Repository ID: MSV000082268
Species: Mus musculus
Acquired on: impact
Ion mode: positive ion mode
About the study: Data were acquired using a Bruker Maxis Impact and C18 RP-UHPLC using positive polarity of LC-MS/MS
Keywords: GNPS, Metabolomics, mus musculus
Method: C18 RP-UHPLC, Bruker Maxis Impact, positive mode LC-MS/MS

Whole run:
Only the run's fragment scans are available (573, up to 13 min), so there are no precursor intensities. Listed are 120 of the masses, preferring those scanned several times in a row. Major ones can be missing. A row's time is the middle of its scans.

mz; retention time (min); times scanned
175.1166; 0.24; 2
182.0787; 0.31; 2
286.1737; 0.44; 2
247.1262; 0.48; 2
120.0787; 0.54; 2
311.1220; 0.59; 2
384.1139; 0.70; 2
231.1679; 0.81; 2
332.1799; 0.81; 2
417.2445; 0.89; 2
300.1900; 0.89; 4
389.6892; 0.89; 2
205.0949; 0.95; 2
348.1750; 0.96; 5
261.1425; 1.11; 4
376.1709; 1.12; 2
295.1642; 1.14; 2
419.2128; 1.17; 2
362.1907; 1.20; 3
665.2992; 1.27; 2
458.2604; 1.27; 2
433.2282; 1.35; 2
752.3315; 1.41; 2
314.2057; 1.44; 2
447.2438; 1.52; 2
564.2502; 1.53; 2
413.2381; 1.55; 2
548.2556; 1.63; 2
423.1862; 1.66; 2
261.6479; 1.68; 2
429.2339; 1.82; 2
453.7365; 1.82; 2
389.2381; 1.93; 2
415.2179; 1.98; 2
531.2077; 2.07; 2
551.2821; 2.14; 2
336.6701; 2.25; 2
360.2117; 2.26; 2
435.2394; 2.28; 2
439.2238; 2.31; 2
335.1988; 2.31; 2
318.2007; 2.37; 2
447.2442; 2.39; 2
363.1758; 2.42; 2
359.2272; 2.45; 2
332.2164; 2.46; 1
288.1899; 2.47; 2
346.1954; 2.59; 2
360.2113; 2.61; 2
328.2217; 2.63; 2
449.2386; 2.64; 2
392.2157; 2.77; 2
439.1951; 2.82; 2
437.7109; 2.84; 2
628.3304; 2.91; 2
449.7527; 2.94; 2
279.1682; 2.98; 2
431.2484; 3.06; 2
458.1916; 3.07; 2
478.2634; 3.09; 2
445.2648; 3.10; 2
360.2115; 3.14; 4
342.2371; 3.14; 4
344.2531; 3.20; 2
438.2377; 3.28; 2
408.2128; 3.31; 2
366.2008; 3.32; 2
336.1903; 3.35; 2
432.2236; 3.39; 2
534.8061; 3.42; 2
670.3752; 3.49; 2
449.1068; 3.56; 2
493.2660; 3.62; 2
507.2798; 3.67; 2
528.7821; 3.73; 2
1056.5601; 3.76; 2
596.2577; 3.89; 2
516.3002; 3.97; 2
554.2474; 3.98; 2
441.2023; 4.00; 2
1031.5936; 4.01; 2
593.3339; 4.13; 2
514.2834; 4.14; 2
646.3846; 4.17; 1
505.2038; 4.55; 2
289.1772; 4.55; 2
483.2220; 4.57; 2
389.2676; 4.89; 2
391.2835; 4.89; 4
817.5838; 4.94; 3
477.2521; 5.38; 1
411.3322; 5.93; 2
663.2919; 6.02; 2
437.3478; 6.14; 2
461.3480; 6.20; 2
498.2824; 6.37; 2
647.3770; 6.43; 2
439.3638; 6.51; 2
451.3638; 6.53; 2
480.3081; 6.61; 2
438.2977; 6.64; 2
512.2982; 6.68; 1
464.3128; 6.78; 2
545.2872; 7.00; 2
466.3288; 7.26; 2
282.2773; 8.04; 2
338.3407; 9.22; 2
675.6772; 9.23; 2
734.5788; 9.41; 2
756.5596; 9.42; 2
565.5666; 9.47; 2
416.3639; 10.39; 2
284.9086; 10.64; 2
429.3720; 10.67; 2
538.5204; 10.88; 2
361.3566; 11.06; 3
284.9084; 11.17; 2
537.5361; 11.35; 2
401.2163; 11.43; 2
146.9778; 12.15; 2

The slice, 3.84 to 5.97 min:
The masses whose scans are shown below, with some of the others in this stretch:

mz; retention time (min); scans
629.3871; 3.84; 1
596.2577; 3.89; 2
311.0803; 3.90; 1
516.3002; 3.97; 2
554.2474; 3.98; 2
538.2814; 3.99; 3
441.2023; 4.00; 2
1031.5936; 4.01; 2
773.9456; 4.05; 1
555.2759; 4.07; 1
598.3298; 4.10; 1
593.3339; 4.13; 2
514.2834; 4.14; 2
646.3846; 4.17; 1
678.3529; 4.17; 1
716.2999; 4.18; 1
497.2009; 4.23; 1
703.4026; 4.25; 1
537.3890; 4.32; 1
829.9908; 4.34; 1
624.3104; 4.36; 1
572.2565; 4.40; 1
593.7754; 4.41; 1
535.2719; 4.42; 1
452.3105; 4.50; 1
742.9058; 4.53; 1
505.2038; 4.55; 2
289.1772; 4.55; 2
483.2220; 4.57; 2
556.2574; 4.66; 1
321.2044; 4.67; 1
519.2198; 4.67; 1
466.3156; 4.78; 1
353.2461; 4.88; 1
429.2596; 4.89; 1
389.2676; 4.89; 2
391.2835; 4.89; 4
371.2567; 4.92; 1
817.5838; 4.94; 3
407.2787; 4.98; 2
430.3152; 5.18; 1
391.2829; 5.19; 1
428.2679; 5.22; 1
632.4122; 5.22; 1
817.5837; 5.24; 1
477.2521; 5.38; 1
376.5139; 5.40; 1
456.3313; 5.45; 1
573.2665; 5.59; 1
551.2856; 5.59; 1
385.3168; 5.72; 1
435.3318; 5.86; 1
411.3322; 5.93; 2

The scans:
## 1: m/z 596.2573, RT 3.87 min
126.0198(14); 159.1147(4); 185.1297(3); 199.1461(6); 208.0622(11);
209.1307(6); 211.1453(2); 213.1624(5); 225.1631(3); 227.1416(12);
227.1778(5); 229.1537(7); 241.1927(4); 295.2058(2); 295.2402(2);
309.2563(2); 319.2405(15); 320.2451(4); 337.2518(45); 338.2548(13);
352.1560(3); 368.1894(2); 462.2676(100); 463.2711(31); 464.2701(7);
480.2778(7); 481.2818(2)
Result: [M+H]+ of C26H45NO10S2; a weak lead is 3-Sulfocholyltaurine, CC(CCC(=O)NCCS(=O)(=O)O)C1CCC2C3C(O)CC4CC(OS(=O)(=O)O)CCC4(C)C3CC(O)C12C or something close to it. Likely class: Steroids and steroid derivatives.
Assigned peaks:
- 227.1778 = C17H23+
- 227.1416 = C16H19O+
- 213.1624 = C16H21+
- 209.1307 = C16H17+
- 208.0622 = C7H14NO4S+
- 199.1461 = C15H19+
- 126.0198 = C2H8NO3S+
Candidates for C26H45NO10S2 [M+H]+, with the chance of each:
- 3-Sulfocholyltaurine, CC(CCC(=O)NCCS(=O)(=O)O)C1CCC2C3C(O)CC4CC(OS(=O)(=O)O)CCC4(C)C3CC(O)C12C, p=40%
- CC(CCC(=O)NCCS(=O)(=O)O)C1CCC2C3C(OS(=O)(=O)O)CC4CC(O)CCC4(C)C3CC(O)C12C, p=13%
- CC(CCC(=O)NCCS(=O)(=O)O)C1CCC2C3C(OS(=O)(=O)O)C(O)C4CC(O)CCC4(C)C3CCC12C, p=6%
- none of these, p=41%

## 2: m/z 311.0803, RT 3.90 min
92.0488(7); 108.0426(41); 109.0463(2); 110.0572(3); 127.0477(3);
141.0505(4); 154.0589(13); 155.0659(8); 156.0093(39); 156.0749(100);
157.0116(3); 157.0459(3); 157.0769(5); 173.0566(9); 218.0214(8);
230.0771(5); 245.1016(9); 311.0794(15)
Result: [M+H]+ of C12H14N4O4S, probably Sulfadimethoxine, COc1cc(NS(=O)(=O)c2ccc(N)cc2)nc(OC)n1. Likely class: Benzene and substituted derivatives.
Assigned peaks:
- 311.0794 = C12H15N4O4S+ precursor
- 245.1016 = C12H13N4O2+
- 218.0214 = C6H8N3O4S+
- 156.0749 = C6H10N3O2+
- 156.0093 = C6H6NO2S+
- 154.0589 = C6H8N3O2+
- 108.0426 = C6H6NO+
- 92.0488 = C6H6N+
Candidates for C12H14N4O4S [M+H]+, with the chance of each:
- Sulfadimethoxine, COc1cc(NS(=O)(=O)c2ccc(N)cc2)nc(OC)n1, p=79%
- sulphamoprine, COc1cc(OC)nc(NS(=O)(=O)c2ccc(N)cc2)n1, p=9%
- Sulfadoxine, COc1ncnc(NS(=O)(=O)c2ccc(N)cc2)c1OC, p=5%
- none of these, p=7%

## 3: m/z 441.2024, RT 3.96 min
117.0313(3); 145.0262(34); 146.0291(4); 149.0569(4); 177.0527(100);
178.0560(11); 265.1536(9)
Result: C24H28N2O6, [M+H]+: Diferuloyl putrescine or an isomer (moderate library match). COc1cc(C=CC(=O)NCCCCNC(=O)C=Cc2ccc(O)c(OC)c2)ccc1O.
Assigned peaks:
- 177.0527 = C10H9O3+
- 149.0569 = C9H9O2+
- 145.0262 = C9H5O2+
- 117.0313 = C8H5O+

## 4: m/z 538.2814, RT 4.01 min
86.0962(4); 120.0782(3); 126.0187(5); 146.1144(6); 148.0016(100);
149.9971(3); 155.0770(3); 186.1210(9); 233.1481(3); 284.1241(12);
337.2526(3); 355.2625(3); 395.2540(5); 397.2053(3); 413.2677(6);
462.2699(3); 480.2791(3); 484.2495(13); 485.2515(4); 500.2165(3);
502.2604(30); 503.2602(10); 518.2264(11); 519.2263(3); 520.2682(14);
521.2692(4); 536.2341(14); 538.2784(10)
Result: Likely formula C26H45NO7S ([M+Na]+, ion C26H45NNaO7S+).
Assigned peaks:
- 538.2784 = C26H45NNaO7S+ precursor
- 520.2682 = C26H43NNaO6S+
- 86.0962 = C5H12N+

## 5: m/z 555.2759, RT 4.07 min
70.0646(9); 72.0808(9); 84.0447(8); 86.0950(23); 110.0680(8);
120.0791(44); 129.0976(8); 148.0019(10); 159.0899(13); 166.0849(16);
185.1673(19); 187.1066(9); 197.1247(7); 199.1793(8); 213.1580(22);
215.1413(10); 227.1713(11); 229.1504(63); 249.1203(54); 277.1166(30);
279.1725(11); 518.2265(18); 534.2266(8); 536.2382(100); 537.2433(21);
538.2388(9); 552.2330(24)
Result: Low-mass fragments fit 86.0950 C5H12N+, 84.0447 C4H6NO+, 72.0808 C4H10N+, 70.0646 C4H8N+. Formula: undetermined. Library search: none.

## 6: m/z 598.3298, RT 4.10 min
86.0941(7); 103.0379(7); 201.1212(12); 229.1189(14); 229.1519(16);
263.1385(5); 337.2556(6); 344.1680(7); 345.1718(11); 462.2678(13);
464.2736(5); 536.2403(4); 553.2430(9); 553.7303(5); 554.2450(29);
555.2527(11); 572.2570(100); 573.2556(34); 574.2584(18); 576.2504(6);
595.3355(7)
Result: Low-mass fragments fit 103.0379 C4H7O3+, 86.0941 C5H12N+. Formula: undetermined. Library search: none.

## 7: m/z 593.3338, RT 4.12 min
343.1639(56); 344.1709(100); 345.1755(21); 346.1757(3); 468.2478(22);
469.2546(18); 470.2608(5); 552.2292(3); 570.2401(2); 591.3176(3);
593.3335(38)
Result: Likely formula C33H44N4O6 ([M+H]+, ion C33H45N4O6+). Likely class: Tetrapyrroles and derivatives.
Assigned peaks:
- 593.3335 = C33H45N4O6+ precursor
- 469.2546 = C28H37O6+
- 344.1709 = C22H22N3O+
Candidates for C33H44N4O6 [M+H]+, with the chance of each:
- CCC1=C(C)C(Cc2[nH]c(C=C3N=C(CC4NC(=O)C(C)C4CC)C(C)=C3CCC(=O)O)c(CCC(=O)O)c2C)NC1=O (in silico), p=16%
- none of these, p=84%

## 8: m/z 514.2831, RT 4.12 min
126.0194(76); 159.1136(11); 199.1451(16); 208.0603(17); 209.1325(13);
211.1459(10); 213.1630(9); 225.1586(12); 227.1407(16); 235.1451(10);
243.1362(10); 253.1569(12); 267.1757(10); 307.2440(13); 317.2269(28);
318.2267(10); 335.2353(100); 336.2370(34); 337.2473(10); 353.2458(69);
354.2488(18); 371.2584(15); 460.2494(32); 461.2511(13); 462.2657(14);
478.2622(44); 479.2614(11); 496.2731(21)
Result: [M+H]+ of C26H43NO7S; best candidate, uncertain: 7-oxo-taurodeoxycholate, CC(CCC(=O)NCCS(=O)(=O)O)C1CCC2C3C(=O)CC4CC(O)CCC4(C)C3CC(O)C12C. Likely class: Steroids and steroid derivatives.
Assigned peaks:
- 460.2494 = C26H38NO4S+
- 371.2584 = C21H39O3S+
- 337.2473 = C24H33O+
- 318.2267 = C16H32NO5+
- 243.1362 = C16H19O2+
- 235.1451 = C18H19+
- 227.1407 = C16H19O+
- 211.1459 = C16H19+
- 209.1325 = C13H21S+
- 208.0603 = C7H14NO4S+
- 199.1451 = C15H19+
- 126.0194 = C2H8NO3S+
Candidates for C26H43NO7S [M+H]+, with the chance of each:
- 7-oxo-taurodeoxycholate, CC(CCC(=O)NCCS(=O)(=O)O)C1CCC2C3C(=O)CC4CC(O)CCC4(C)C3CC(O)C12C, p=69%
- none of these, p=31%

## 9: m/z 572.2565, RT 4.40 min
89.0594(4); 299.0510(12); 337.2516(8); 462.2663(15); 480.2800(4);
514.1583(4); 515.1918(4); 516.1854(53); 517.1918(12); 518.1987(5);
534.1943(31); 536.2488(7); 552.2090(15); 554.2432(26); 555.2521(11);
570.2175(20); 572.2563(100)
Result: Losses from the precursor: H2O to 554.2432. Low-mass fragments fit 89.0594 C4H9O2+. Ranked ion formulas (unconfirmed): C33H38N3O4S+ 0.12. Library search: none.

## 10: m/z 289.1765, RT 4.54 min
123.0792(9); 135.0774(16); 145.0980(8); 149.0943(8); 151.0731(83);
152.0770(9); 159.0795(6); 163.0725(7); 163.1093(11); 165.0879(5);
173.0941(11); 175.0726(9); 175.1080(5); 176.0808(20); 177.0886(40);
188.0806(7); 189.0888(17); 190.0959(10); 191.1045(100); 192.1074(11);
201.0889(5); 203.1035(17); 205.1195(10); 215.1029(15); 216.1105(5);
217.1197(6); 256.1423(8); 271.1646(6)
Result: Likely formula C18H24O3 ([M+H]+, ion C18H25O3+).
Assigned peaks:
- 271.1646 = C18H23O2+
- 217.1197 = C14H17O2+
- 215.1029 = C14H15O2+
- 205.1195 = C13H17O2+
- 203.1035 = C13H15O2+
- 201.0889 = C13H13O2+
- 191.1045 = C12H15O2+
- 189.0888 = C12H13O2+
- 177.0886 = C11H13O2+
- 175.0726 = C11H11O2+
- 173.0941 = C12H13O+
- 165.0879 = C10H13O2+
- 163.1093 = C11H15O+
- 163.0725 = C10H11O2+
- 159.0795 = C11H11O+
- 151.0731 = C9H11O2+
- 149.0943 = C10H13O+
- 123.0792 = C8H11O+

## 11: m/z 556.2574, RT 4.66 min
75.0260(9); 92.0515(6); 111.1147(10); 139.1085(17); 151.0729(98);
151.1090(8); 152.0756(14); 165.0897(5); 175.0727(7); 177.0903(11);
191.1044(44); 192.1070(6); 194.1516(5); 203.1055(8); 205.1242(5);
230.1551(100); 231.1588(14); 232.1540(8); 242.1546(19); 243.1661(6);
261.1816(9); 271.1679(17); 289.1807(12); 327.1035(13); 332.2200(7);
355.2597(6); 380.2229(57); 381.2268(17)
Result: Likely formula C27H41NO9S ([M+H]+, ion C27H42NO9S+).
Assigned peaks:
- 327.1035 = C15H19O8+
- 289.1807 = C15H29O3S+
- 261.1816 = C17H25O2+
- 242.1546 = C13H24NOS+
- 230.1551 = C12H24NOS+
- 205.1242 = C10H21O2S+
- 203.1055 = C13H15O2+
- 194.1516 = C12H20NO+
- 191.1044 = C12H15O2+
- 177.0903 = C11H13O2+
- 175.0727 = C11H11O2+
- 165.0897 = C10H13O2+
- 151.1090 = C10H15O+
- 151.0729 = C9H11O2+
- 111.1147 = C8H15+
- 92.0515 = C3H10NS+
- 75.0260 = C3H7S+
Candidates for C27H41NO9S [M+H]+, with the chance of each:
- CSCCNC(=O)C(C)CCCC1(C)CCc2cc(OC3OC(C(=O)O)C(O)C(O)C3O)c(C)c(C)c2O1 (in silico), p=17%
- none of these, p=83%

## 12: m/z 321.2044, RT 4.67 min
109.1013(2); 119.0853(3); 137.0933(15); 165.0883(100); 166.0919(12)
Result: [M+H]+ of C19H28O4; best candidate, uncertain: 5'-Carboxy-alpha-chromanol, Cc1c(C)c2c(c(C)c1O)CCC(C)(CCCC(C)C(=O)O)O2.
Assigned peaks:
- 165.0883 = C10H13O2+
- 137.0933 = C9H13O+
Candidates for C19H28O4 [M+H]+, with the chance of each:
- 5'-Carboxy-alpha-chromanol, Cc1c(C)c2c(c(C)c1O)CCC(C)(CCCC(C)C(=O)O)O2, p=62%
- Cc1c(C)c2c(c(C)c1O)CCC(C)(CCC(=O)OC(C)C)O2, p=5%
- none of these, p=33%

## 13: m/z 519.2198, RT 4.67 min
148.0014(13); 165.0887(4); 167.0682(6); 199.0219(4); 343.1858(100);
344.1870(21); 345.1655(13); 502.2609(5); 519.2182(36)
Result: Likely formula C25H36O10 ([M+Na]+, ion C25H36NaO10+).
Assigned peaks:
- 519.2182 = C25H36NaO10+ precursor
- 199.0219 = C8H7O6+
- 167.0682 = C9H11O3+
- 165.0887 = C10H13O2+
Candidates for C25H36O10 [M+Na]+, with the chance of each:
- alpha-CMBHC glucuronide, Cc1c(C)c2c(c(C)c1OC1OC(C(=O)O)C(O)C(O)C1O)CCC(C)(CCCC(C)C(=O)O)O2, p=8%
- Atractyligenin 2-glucuronide, C=C1C2CCC3C4(C)CC(OC5OC(C(=O)O)C(O)C(O)C5O)CC(C(=O)O)C4CCC3(C2)C1O, p=5%
- none of these, p=87%

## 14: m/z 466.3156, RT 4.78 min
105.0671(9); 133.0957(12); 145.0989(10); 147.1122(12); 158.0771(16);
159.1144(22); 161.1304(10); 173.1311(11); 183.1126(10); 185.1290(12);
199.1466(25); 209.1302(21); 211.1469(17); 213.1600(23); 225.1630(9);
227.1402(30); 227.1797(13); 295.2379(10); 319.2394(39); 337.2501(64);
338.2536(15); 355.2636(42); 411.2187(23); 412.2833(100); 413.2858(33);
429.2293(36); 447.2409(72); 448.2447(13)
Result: [M+H]+ of C26H43NO6, probably glycocholic acid, CC(CCC(=O)NCC(=O)O)C1CCC2C3C(O)CC4CC(O)CCC4(C)C3CC(O)C12C. Likely class: Steroids and steroid derivatives.
Assigned peaks:
- 412.2833 = C26H38NO3+
- 337.2501 = C24H33O+
- 319.2394 = C24H31+
- 227.1402 = C16H19O+
- 225.1630 = C17H21+
- 213.1600 = C16H21+
- 211.1469 = C16H19+
- 209.1302 = C16H17+
- 199.1466 = C15H19+
- 185.1290 = C14H17+
- 173.1311 = C13H17+
- 161.1304 = C12H17+
- 159.1144 = C12H15+
- 145.0989 = C11H13+
Candidates for C26H43NO6 [M+H]+, with the chance of each:
- glycocholic acid, CC(CCC(=O)NCC(=O)O)C1CCC2C3C(O)CC4CC(O)CCC4(C)C3CC(O)C12C, p=84%
- none of these, p=16%

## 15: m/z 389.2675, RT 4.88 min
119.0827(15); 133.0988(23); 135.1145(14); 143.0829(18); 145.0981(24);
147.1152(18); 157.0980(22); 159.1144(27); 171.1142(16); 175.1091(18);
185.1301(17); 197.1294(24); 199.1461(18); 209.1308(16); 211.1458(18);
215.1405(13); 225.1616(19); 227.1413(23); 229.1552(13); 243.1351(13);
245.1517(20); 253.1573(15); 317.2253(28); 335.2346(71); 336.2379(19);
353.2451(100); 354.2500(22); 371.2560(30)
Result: [M+H-H2O]+ of C24H38O5, probably 7-Ketodeoxycholic acid, CC(CCC(=O)O)C1CCC2C3C(=O)CC4CC(O)CCC4(C)C3CC(O)C12C. Likely class: Steroids and steroid derivatives.
Assigned peaks:
- 371.2560 = C24H35O3+
- 353.2451 = C24H33O2+
- 335.2346 = C24H31O+
- 317.2253 = C24H29+
- 245.1517 = C16H21O2+
- 243.1351 = C16H19O2+
- 229.1552 = C16H21O+
- 227.1413 = C16H19O+
- 225.1616 = C17H21+
- 215.1405 = C15H19O+
- 211.1458 = C16H19+
- 209.1308 = C16H17+
- 199.1461 = C15H19+
- 197.1294 = C15H17+
- 185.1301 = C14H17+
- 175.1091 = C12H15O+
- 171.1142 = C13H15+
- 159.1144 = C12H15+
- 157.0980 = C12H13+
- 147.1152 = C11H15+
- 145.0981 = C11H13+
- 143.0829 = C11H11+
- 135.1145 = C10H15+
- 133.0988 = C10H13+
Candidates, with the chance of each:
- 7-Ketodeoxycholic acid, CC(CCC(=O)O)C1CCC2C3C(=O)CC4CC(O)CCC4(C)C3CC(O)C12C as [M+H-H2O]+, p=74%
- 9(11),(5beta)-Cholenic acid-3alpha-ol-12-one, CC(CCC(=O)O)C1CCC2C3CCC4CC(O)CCC4(C)C3=CC(=O)C12C as [M+H]+, p=4%
- none of these, p=22%

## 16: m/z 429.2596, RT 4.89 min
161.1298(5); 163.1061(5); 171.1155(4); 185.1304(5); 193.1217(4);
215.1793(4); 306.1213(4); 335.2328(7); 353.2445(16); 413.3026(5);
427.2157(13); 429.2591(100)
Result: [M+Na]+ of C24H38O5; best candidate, uncertain: 7-Ketodeoxycholic acid, CC(CCC(=O)O)C1CCC2C3C(=O)CC4CC(O)CCC4(C)C3CC(O)C12C. Likely class: Steroids and steroid derivatives. A better scan would help confirm this.
Assigned peaks:
- 429.2591 = C24H38NaO5+ precursor
- 353.2445 = C24H33O2+
- 193.1217 = C12H17O2+
- 185.1304 = C14H17+
- 171.1155 = C13H15+
- 163.1061 = C9H16NaO+
Candidates for C24H38O5 [M+Na]+, with the chance of each:
- 7-Ketodeoxycholic acid, CC(CCC(=O)O)C1CCC2C3C(=O)CC4CC(O)CCC4(C)C3CC(O)C12C, p=60%
- CC(CCC(=O)O)C1CCC2C3C(O)CC4CC(O)CCC4(C)C3C(=O)CC12C, p=10%
- CC(CCC(=O)O)C1CC(=O)C2C3CCC4CC(O)CCC4(C)C3CC(O)C12C, p=5%
- 6beta,12alpha-Dihydroxy-3-oxo-5beta-cholan-24-oic Acid, CC(CCC(=O)O)C1CCC2C3CC(O)C4CC(=O)CCC4(C)C3CC(O)C12C, p=4%
- CC(CCC(=O)O)C1CCC2C3C(O)C(=O)C4CC(O)CCC4(C)C3CCC12C, p=4%
- none of these, p=17%

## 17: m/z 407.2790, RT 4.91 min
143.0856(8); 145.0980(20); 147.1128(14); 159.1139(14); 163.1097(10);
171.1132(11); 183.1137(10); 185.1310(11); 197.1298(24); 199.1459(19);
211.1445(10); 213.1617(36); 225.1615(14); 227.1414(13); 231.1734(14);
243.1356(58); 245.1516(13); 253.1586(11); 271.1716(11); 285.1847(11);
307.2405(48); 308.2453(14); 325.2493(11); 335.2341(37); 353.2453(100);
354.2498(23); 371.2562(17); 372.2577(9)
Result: [M+H]+ of C24H38O5, probably 3-alpha-7-beta-12-keto, CC(CCC(=O)O)C1CCC2C3C(O)CC4CC(O)CCC4(C)C3CC(=O)C12C.
Assigned peaks:
- 371.2562 = C24H35O3+
- 353.2453 = C24H33O2+
- 335.2341 = C24H31O+
- 325.2493 = C23H33O+
- 307.2405 = C23H31+
- 245.1516 = C16H21O2+
- 231.1734 = C16H23O+
- 213.1617 = C16H21+
- 211.1445 = C16H19+
- 199.1459 = C15H19+
- 197.1298 = C15H17+
- 185.1310 = C14H17+
- 183.1137 = C14H15+
- 163.1097 = C11H15O+
- 159.1139 = C12H15+
Candidates for C24H38O5 [M+H]+, with the chance of each:
- 3-alpha-7-beta-12-keto, CC(CCC(=O)O)C1CCC2C3C(O)CC4CC(O)CCC4(C)C3CC(=O)C12C, p=80%
- CC(CCC(=O)O)C1CC(=O)C2C3CCC4CC(O)CCC4(C)C3CC(O)C12C, p=3%
- none of these, p=17%

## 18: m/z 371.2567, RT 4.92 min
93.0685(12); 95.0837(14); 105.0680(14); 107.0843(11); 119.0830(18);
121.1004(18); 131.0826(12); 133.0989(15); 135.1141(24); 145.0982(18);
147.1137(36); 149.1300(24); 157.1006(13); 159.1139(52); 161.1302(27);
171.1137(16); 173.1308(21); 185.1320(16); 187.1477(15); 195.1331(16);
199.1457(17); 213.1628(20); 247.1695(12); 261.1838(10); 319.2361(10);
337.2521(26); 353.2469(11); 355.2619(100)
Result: Comes out with scan 15, and together they fit one molecule, C24H38O5, as [M+H-H2O]+ there and [M+H-2H2O]+ here. So this ion is probably C24H35O3+.
Assigned peaks:
- 261.1838 = C17H25O2+
- 213.1628 = C16H21+
- 199.1457 = C15H19+
- 187.1477 = C14H19+
- 185.1320 = C14H17+
- 173.1308 = C13H17+
- 171.1137 = C13H15+
- 161.1302 = C12H17+
- 159.1139 = C12H15+
- 157.1006 = C12H13+
- 149.1300 = C11H17+
- 145.0982 = C11H13+
- 135.1141 = C10H15+
- 133.0989 = C10H13+
- 121.1004 = C9H13+
- 119.0830 = C9H11+
- 107.0843 = C8H11+
- 105.0680 = C8H9+
- 95.0837 = C7H11+
- 93.0685 = C7H9+

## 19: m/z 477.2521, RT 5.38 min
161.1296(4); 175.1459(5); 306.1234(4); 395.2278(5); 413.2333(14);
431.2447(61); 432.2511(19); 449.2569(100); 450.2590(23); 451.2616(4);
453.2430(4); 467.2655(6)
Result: Losses from the precursor: CH2O2 to 431.2447. Ranked ion formulas (unconfirmed): C32H33N2O2+ 0.75. Top candidate: [M+H]+ of C32H32N2O2. Assuming C32H33N2O2+: fragment formulas: 449.2569 C31H33N2O+, 431.2447 C31H31N2+, 175.1459 C13H19+, 161.1296 C12H17+. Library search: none.

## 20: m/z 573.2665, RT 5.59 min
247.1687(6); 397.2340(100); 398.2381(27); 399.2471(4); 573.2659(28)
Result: Tentative composition C29H42NaO10+.
Assigned peaks:
- 573.2659 = C29H42NaO10+ precursor
- 247.1687 = C16H23O2+

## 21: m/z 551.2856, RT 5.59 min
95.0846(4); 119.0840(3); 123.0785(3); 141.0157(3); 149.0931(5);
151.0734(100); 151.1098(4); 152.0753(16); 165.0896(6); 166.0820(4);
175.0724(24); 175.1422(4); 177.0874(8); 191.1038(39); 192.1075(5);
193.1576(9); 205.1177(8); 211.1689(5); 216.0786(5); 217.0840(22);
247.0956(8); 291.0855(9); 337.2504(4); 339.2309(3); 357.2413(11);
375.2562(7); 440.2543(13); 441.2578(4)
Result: Tentative composition C29H43O10+. Another ion of the same compound would help confirm this.
Assigned peaks:
- 357.2413 = C23H33O3+
- 291.0855 = C15H15O6+
- 247.0956 = C14H15O4+
- 217.0840 = C13H13O3+
- 193.1576 = C13H21O+
- 191.1038 = C12H15O2+
- 177.0874 = C11H13O2+
- 175.0724 = C11H11O2+
- 165.0896 = C10H13O2+
- 151.1098 = C10H15O+
- 151.0734 = C9H11O2+
- 149.0931 = C10H13O+
- 95.0846 = C7H11+

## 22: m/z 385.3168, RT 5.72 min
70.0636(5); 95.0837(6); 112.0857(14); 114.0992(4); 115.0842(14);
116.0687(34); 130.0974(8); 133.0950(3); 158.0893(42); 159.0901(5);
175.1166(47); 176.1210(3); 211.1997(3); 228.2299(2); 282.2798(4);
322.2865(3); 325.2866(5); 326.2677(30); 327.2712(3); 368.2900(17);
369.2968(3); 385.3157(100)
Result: Likely formula C20H40N4O3 ([M+H]+, ion C20H41N4O3+).
Assigned peaks:
- 385.3157 = C20H41N4O3+ precursor
- 368.2900 = C20H38N3O3+
- 326.2677 = C19H36NO3+
- 228.2299 = C14H30NO+
- 175.1166 = C6H15N4O2+
- 158.0893 = C6H12N3O2+
- 133.0950 = C5H13N2O2+
- 116.0687 = C5H10NO2+
- 115.0842 = C5H11N2O+
- 112.0857 = C5H10N3+
- 95.0837 = C7H11+
- 70.0636 = C4H8N+
Candidates for C20H40N4O3 [M+H]+, with the chance of each:
- C14:0 N-Acyl Arginine, CCCCCCCCCCCCCC(=O)NC(CCCN=C(N)N)C(=O)O, p=21%
- none of these, p=79%

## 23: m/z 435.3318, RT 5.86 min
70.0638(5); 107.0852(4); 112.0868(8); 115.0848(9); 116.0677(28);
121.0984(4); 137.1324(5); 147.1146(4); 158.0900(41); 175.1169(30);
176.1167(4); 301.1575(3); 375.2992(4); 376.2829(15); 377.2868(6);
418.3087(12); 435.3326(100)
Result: Likely formula C24H42N4O3 ([M+H]+, ion C24H43N4O3+).
Assigned peaks:
- 435.3326 = C24H43N4O3+ precursor
- 376.2829 = C23H38NO3+
- 375.2992 = C23H39N2O2+
- 176.1167 = C10H14N3+
- 175.1169 = C6H15N4O2+
- 158.0900 = C6H12N3O2+
- 147.1146 = C11H15+
- 137.1324 = C10H17+
- 121.0984 = C9H13+
- 115.0848 = C5H11N2O+
- 107.0852 = C8H11+
- 70.0638 = C4H8N+

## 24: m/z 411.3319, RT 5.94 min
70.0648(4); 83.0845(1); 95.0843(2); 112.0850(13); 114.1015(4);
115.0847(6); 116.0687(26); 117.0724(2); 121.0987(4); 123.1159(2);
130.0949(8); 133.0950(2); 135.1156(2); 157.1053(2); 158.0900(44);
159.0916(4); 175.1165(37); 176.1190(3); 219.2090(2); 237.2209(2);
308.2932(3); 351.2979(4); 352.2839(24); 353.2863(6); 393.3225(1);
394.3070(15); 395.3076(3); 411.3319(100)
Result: Likely formula C22H42N4O3 ([M+H]+, ion C22H43N4O3+). Likely class: Carboxylic acids and derivatives. A better scan would help confirm this.
Assigned peaks:
- 411.3319 = C22H43N4O3+ precursor
- 352.2839 = C21H38NO3+
- 351.2979 = C21H39N2O2+
- 308.2932 = C20H38NO+
- 219.2090 = C16H27+
- 175.1165 = C6H15N4O2+
- 158.0900 = C6H12N3O2+
- 135.1156 = C10H15+
- 133.0950 = C5H13N2O2+
- 130.0949 = C5H12N3O+
- 121.0987 = C9H13+
- 116.0687 = C5H10NO2+
- 115.0847 = C5H11N2O+
- 114.1015 = C5H12N3+
- 112.0850 = C5H10N3+
- 95.0843 = C7H11+
- 70.0648 = C4H8N+

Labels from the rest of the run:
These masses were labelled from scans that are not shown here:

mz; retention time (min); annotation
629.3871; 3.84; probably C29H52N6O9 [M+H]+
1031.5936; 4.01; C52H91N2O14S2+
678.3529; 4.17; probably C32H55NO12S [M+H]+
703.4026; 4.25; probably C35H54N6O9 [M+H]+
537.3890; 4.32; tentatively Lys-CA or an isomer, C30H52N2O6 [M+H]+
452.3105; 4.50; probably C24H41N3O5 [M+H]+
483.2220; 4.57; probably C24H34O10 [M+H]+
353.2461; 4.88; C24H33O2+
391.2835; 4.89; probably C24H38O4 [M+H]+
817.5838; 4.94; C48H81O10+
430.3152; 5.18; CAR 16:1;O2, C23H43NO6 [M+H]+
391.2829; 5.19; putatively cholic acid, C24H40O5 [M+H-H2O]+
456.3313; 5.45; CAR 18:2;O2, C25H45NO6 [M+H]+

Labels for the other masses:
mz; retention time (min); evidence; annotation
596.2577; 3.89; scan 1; tentatively 3-Sulfocholyltaurine or an isomer, C26H45NO10S2 [M+H]+
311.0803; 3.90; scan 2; likely Sulfadimethoxine, C12H14N4O4S [M+H]+, often an added standard
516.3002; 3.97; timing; probably [M+H]+ of the molecule that gives 538.2814 (C26H45NO7S)
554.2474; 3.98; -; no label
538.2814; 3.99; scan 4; probably C26H45NO7S [M+Na]+
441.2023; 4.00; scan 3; tentatively Diferuloyl putrescine or an isomer, C24H28N2O6 [M+H]+
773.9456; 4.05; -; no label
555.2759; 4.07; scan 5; no label
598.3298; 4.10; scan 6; no label
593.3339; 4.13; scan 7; probably C33H44N4O6 [M+H]+
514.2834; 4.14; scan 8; tentatively 7-oxo-taurodeoxycholate, C26H43NO7S [M+H]+
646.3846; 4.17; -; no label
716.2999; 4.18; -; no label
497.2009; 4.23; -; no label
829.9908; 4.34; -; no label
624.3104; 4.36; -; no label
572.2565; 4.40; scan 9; no label
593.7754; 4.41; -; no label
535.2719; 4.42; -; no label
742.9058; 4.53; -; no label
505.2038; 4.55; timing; probably [M+Na]+ of the molecule that gives 483.2220 (C24H34O10)
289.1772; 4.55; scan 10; probably C18H24O3 [M+H]+
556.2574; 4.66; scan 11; probably C27H41NO9S [M+H]+
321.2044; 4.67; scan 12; tentatively 5'-Carboxy-alpha-chromanol, C19H28O4 [M+H]+
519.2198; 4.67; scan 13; probably C25H36O10 [M+Na]+
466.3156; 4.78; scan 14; likely glycocholic acid, C26H43NO6 [M+H]+
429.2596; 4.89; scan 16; tentatively 7-Ketodeoxycholic acid, C24H38O5 [M+Na]+
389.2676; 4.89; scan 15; likely 7-Ketodeoxycholic acid, C24H38O5 [M+H-H2O]+
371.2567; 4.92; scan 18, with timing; probably [M+H-2H2O]+ of the molecule that gives 407.2787 (likely 3-alpha-7-beta-12-keto)
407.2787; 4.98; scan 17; likely 3-alpha-7-beta-12-keto, C24H38O5 [M+H]+
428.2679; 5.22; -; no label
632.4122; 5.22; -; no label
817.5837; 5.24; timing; probably [2M+H]+ of the molecule that gives 391.2829 (putatively cholic acid)
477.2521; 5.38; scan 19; no label
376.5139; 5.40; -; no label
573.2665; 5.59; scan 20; tentatively C29H42NaO10+
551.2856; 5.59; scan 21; tentatively C29H43O10+
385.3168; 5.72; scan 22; probably C20H40N4O3 [M+H]+
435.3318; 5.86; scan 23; probably C24H42N4O3 [M+H]+
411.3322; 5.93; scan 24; probably C22H42N4O3 [M+H]+

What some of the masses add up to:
- At 3.99 min, 2 masses probably come from one molecule, C26H45NO7S: 538.2814 [M+Na]+ and 516.3002 [M+H]+.
- At 4.57 min, 2 masses probably come from one molecule, C24H34O10: 483.2220 [M+H]+ and 505.2038 [M+Na]+.
- At 4.98 min, 2 masses probably come from one molecule, likely 3-alpha-7-beta-12-keto (C24H38O5): 407.2787 [M+H]+ and 371.2567 [M+H-2H2O]+.
- At 5.19 min, 2 masses probably come from one molecule, putatively cholic acid (C24H40O5): 391.2829 [M+H-H2O]+ and 817.5837 [2M+H]+.